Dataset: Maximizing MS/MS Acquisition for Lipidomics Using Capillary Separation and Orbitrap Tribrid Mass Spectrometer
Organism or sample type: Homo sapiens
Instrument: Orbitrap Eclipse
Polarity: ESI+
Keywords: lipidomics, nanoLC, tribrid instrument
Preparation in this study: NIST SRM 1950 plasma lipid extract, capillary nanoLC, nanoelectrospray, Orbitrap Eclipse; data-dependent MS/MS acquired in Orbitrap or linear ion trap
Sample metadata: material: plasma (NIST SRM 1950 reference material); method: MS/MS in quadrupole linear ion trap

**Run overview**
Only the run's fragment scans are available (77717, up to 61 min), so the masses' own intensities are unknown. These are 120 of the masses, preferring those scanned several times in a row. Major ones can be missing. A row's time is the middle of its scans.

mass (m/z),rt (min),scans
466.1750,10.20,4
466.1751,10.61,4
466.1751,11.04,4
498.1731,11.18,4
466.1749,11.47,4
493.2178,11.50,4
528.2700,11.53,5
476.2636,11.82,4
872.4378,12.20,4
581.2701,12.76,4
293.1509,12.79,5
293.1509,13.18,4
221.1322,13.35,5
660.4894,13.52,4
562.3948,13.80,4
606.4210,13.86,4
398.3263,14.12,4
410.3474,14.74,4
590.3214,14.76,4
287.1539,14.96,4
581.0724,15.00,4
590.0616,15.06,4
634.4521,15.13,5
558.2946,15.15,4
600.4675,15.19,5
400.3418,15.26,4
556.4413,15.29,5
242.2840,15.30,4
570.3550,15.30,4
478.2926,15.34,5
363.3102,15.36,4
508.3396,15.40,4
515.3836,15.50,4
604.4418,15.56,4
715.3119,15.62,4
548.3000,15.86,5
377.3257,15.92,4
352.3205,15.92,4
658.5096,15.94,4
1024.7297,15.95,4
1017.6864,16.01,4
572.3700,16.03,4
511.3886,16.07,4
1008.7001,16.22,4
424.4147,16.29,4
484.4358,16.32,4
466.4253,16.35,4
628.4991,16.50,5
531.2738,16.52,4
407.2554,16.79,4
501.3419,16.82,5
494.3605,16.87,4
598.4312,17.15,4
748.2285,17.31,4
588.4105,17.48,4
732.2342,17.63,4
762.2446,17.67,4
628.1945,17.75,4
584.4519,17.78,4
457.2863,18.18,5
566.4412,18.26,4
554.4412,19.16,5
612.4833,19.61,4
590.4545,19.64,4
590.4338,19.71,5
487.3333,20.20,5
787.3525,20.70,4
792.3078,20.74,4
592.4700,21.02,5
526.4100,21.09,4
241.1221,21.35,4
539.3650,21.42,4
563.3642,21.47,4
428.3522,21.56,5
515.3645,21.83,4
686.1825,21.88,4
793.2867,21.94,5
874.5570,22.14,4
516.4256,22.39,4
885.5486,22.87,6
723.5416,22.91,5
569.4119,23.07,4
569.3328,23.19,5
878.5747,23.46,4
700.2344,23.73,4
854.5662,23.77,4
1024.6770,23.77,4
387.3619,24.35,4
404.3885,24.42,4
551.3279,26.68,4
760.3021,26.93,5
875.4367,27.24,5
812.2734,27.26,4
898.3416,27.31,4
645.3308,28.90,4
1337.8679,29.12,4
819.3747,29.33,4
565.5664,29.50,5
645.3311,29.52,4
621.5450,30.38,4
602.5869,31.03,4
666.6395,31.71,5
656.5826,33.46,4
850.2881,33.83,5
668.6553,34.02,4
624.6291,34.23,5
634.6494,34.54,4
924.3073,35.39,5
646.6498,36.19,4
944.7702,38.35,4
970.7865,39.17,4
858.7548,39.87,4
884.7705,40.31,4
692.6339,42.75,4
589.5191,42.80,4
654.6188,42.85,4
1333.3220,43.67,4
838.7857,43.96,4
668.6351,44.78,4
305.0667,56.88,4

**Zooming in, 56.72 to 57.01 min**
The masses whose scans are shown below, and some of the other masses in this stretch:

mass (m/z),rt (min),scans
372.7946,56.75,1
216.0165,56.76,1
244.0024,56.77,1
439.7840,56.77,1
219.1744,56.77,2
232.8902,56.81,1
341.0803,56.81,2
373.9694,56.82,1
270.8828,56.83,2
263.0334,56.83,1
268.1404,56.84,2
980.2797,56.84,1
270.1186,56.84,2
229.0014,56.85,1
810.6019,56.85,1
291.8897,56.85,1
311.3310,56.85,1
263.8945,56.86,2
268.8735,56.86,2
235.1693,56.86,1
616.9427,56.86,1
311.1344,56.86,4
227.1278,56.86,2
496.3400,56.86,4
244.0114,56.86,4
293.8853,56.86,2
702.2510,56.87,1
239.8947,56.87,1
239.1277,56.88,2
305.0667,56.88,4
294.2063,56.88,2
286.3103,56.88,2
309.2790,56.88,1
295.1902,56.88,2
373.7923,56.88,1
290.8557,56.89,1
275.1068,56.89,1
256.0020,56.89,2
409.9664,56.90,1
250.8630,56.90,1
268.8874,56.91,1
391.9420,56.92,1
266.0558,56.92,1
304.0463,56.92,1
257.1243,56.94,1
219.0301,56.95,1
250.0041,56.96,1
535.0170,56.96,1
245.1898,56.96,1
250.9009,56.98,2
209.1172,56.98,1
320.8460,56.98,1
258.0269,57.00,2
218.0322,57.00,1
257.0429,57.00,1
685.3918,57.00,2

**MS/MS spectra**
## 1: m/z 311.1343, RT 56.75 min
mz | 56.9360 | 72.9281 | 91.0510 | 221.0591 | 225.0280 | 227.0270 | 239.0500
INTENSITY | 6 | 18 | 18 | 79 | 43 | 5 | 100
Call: Reads as siloxane background ion. This scan alone may not settle the call. Confidence 0.93.

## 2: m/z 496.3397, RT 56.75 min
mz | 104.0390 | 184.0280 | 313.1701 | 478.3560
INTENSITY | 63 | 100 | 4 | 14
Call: Ion formula probably C24H51NO7P+. This scan alone may not settle the call. Confidence 0.70.
Peaks:
  184.0280 C8H9O3P+•

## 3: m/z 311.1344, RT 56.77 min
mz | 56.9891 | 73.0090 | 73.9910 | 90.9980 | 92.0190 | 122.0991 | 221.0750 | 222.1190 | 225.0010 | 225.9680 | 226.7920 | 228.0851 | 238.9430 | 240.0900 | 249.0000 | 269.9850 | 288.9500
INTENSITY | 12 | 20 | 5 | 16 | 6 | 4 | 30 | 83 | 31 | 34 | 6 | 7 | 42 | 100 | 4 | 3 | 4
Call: Reads as siloxane background ion. This scan alone may not settle the call. Confidence 0.93.

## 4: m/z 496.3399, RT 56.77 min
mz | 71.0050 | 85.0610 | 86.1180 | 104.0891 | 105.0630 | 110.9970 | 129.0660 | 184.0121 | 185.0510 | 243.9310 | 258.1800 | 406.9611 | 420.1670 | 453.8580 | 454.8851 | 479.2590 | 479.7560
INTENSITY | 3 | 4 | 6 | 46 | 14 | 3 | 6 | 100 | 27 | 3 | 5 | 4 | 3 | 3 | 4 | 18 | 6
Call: Ion formula probably C24H51NO7P+. Confidence 0.85.

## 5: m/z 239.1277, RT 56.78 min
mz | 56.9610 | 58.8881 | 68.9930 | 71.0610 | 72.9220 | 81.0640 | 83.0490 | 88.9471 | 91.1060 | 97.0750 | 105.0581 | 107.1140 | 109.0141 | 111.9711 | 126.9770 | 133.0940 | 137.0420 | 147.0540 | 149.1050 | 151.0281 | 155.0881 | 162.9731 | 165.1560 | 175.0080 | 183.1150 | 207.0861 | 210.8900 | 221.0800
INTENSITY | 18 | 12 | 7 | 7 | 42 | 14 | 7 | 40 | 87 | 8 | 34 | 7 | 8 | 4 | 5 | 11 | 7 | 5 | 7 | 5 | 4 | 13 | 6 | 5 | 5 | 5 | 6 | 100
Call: Ion formula probably C13H19O4+. This scan alone may not settle the call. Some main peaks are unassigned, so the spectrum may be mixed.

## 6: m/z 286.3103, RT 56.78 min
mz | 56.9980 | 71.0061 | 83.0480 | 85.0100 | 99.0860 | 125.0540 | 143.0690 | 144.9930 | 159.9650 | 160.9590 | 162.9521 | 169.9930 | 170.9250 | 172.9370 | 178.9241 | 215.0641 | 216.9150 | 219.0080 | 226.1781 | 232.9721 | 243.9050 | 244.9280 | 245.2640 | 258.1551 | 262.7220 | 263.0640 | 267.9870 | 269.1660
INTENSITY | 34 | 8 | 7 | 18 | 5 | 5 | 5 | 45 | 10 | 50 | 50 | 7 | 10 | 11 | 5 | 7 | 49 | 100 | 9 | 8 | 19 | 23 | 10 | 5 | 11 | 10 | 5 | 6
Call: Ion formula probably C18H40NO+. Some main peaks are unassigned, so the spectrum may be mixed.

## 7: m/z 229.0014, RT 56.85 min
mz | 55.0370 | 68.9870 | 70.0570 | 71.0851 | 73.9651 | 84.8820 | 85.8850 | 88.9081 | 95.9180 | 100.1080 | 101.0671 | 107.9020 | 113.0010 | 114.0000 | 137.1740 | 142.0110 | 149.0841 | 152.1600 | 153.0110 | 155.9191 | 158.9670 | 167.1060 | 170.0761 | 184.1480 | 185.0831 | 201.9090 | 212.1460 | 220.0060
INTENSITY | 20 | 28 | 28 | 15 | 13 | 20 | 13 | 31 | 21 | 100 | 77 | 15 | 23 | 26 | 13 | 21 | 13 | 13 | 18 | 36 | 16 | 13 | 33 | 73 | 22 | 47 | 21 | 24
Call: No formula scored well. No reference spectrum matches.

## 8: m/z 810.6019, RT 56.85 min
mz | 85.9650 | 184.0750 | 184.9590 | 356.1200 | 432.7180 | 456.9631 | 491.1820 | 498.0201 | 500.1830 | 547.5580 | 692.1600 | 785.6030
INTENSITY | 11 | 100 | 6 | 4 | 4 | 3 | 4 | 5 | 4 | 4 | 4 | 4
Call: Likely formula C46H84NO8P ([M+H]+, ion C46H85NO8P+). Confidence 0.88. Likely class: Glycerophospholipids.
Peaks:
  184.0750 C12H10NO+

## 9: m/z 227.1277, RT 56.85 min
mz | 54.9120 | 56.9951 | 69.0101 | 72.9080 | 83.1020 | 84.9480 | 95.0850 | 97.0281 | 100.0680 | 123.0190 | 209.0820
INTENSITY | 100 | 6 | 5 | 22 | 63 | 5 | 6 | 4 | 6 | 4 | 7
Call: Composition C12H19O4+; not identified further. This scan alone may not settle the call. Some main peaks are unassigned, so the spectrum may be mixed.

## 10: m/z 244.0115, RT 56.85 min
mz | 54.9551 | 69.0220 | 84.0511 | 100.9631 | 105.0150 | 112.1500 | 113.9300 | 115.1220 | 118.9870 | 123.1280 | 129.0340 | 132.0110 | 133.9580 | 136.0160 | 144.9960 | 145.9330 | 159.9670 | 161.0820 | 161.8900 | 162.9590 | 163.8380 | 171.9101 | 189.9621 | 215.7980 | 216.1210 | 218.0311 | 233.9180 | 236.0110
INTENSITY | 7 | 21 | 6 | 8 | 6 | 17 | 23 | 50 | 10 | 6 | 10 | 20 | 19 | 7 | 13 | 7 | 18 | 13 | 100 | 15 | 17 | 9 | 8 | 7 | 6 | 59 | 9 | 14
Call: No formula scored well. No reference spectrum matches.

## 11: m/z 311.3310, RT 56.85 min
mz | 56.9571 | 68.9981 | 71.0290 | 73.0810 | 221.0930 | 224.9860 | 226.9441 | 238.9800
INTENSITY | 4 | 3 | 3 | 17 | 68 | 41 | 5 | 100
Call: Reads as siloxane background ion. This scan alone may not settle the call. Confidence 0.93.

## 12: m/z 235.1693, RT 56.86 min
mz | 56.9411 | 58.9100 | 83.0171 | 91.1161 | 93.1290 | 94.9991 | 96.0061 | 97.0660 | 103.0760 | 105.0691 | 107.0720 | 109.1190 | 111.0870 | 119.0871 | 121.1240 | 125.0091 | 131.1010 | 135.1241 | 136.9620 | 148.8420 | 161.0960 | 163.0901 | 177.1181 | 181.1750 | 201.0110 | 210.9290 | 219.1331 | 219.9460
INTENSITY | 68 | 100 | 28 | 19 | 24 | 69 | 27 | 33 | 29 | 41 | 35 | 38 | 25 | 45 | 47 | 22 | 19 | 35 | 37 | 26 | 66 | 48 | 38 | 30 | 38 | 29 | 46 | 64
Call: Ion formula probably C15H23O2+. Some main peaks are unassigned, so the spectrum may be mixed.

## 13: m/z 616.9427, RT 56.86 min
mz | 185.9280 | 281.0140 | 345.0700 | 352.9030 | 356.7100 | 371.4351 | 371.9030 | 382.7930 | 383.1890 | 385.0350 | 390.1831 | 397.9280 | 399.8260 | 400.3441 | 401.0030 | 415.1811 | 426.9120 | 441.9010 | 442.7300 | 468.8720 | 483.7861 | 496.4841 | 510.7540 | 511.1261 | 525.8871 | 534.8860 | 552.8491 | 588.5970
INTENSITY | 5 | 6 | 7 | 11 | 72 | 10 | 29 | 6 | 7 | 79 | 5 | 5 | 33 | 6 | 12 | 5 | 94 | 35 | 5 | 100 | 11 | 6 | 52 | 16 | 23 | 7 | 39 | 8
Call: Reads as inorganic or metal-containing ion. Confidence 0.65.

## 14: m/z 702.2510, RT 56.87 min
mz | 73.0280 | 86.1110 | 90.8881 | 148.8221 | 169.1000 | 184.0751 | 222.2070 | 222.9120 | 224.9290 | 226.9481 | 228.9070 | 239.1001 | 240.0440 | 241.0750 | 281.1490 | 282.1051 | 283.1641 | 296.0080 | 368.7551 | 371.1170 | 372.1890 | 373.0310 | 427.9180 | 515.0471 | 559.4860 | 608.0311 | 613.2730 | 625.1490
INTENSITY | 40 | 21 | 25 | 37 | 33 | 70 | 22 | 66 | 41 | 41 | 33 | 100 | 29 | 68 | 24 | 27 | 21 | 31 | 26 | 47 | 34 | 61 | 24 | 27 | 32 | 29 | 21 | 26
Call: No formula scored well. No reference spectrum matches.

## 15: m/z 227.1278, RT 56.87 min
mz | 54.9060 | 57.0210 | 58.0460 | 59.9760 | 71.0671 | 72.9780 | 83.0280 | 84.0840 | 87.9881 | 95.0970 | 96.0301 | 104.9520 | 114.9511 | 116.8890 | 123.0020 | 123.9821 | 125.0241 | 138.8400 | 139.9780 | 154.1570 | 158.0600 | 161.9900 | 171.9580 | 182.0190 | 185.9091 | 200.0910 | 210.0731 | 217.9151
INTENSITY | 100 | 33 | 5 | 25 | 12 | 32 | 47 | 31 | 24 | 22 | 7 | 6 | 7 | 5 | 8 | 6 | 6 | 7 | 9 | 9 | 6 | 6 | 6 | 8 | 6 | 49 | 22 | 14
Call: Ion formula probably C12H19O4+. Some main peaks are unassigned, so the spectrum may be mixed.

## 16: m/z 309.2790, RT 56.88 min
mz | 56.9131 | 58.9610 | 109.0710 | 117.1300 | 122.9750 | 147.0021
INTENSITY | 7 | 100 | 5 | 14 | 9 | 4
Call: Ion formula probably C20H37O2+. Some main peaks are unassigned, so the spectrum may be mixed.

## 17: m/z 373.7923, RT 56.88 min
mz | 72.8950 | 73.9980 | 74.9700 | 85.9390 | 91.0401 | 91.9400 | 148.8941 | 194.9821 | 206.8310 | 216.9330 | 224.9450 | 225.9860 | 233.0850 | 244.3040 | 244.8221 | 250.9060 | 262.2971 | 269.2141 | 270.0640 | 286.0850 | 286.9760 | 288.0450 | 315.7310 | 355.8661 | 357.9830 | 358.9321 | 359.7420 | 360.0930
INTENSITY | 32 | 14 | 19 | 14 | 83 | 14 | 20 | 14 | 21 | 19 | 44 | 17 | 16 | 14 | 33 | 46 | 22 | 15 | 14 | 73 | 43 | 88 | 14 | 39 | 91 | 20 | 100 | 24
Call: Reads as inorganic or metal-containing ion. Confidence 0.65.

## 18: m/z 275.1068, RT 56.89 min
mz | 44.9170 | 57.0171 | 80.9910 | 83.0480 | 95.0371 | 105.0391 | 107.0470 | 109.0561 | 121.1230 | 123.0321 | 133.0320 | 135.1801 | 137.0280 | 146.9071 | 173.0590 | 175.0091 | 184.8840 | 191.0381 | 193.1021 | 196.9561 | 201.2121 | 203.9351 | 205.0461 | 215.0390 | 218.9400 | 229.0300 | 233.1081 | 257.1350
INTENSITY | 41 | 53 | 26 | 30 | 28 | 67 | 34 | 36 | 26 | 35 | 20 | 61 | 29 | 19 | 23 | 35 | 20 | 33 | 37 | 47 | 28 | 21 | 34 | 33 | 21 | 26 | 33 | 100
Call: No formula scored well. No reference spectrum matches.

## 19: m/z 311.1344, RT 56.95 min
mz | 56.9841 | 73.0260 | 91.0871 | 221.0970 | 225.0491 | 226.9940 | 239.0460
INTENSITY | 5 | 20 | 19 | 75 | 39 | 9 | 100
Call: Reads as siloxane background ion. This scan alone may not settle the call. Confidence 0.93.

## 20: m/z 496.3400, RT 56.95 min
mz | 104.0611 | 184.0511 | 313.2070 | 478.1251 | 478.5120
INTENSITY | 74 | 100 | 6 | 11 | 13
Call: Ion formula probably C24H51NO7P+. This scan alone may not settle the call. Confidence 0.82.
Peaks:
  104.0611 C8H8+•

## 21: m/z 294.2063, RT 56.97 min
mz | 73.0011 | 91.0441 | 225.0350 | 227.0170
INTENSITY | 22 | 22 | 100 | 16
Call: Ion formula probably C17H28NO3+. Some main peaks are unassigned, so the spectrum may be mixed.

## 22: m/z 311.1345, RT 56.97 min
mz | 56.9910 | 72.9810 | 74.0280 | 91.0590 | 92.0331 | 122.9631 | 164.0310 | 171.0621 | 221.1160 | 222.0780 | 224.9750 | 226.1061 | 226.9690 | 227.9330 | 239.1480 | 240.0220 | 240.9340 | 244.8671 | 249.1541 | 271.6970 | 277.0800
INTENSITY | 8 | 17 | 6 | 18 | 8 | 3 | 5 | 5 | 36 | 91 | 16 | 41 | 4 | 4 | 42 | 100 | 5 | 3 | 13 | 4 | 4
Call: Reads as siloxane background ion. This scan alone may not settle the call. Confidence 0.93.

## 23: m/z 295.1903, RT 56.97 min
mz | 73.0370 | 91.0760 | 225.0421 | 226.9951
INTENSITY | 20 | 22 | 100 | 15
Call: Reads as siloxane background ion. Confidence 0.95.

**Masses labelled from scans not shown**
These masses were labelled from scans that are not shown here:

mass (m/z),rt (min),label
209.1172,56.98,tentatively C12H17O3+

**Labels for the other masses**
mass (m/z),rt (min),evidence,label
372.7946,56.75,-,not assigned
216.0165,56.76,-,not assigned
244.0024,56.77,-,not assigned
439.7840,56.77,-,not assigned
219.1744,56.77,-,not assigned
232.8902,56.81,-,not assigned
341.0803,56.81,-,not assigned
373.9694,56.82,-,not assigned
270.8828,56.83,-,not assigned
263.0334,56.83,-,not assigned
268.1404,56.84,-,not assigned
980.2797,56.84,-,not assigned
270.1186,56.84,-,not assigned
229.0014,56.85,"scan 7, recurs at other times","not assigned (perhaps background, or a peak's tail)"
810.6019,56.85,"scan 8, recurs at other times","probably C46H84NO8P [M+H]+ (perhaps background, or a peak's tail)"
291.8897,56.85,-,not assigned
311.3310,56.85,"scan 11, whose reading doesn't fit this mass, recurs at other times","not assigned (perhaps background, or a peak's tail)"
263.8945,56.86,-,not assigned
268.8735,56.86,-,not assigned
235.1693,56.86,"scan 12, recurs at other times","tentatively C15H23O2+ (the spectrum may be mixed) (perhaps background, or a peak's tail)"
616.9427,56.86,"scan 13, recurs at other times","probably an inorganic or metal-containing ion (perhaps background, or a peak's tail)"
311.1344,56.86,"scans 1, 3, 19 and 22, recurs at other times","probably a siloxane background ion (perhaps background, or a peak's tail)"
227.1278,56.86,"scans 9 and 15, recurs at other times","probably C12H19O4+ (the spectrum may be mixed) (perhaps background, or a peak's tail)"
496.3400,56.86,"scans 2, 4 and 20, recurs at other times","tentatively C24H51NO7P+ (perhaps background, or a peak's tail)"
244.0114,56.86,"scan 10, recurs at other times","not assigned (perhaps background, or a peak's tail)"
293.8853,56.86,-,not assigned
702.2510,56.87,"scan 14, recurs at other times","not assigned (perhaps background, or a peak's tail)"
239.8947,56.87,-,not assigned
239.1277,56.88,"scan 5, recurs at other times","tentatively C13H19O4+ (the spectrum may be mixed) (perhaps background, or a peak's tail)"
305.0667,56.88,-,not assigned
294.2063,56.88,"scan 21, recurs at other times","tentatively C17H28NO3+ (the spectrum may be mixed) (perhaps background, or a peak's tail)"
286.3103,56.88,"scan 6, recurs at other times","tentatively C18H40NO+ (the spectrum may be mixed) (perhaps background, or a peak's tail)"
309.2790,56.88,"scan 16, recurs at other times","tentatively C20H37O2+ (the spectrum may be mixed) (perhaps background, or a peak's tail)"
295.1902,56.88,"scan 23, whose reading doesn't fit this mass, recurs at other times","not assigned (perhaps background, or a peak's tail)"
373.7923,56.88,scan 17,probably an inorganic or metal-containing ion
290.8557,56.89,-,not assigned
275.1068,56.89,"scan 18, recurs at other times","not assigned (perhaps background, or a peak's tail)"
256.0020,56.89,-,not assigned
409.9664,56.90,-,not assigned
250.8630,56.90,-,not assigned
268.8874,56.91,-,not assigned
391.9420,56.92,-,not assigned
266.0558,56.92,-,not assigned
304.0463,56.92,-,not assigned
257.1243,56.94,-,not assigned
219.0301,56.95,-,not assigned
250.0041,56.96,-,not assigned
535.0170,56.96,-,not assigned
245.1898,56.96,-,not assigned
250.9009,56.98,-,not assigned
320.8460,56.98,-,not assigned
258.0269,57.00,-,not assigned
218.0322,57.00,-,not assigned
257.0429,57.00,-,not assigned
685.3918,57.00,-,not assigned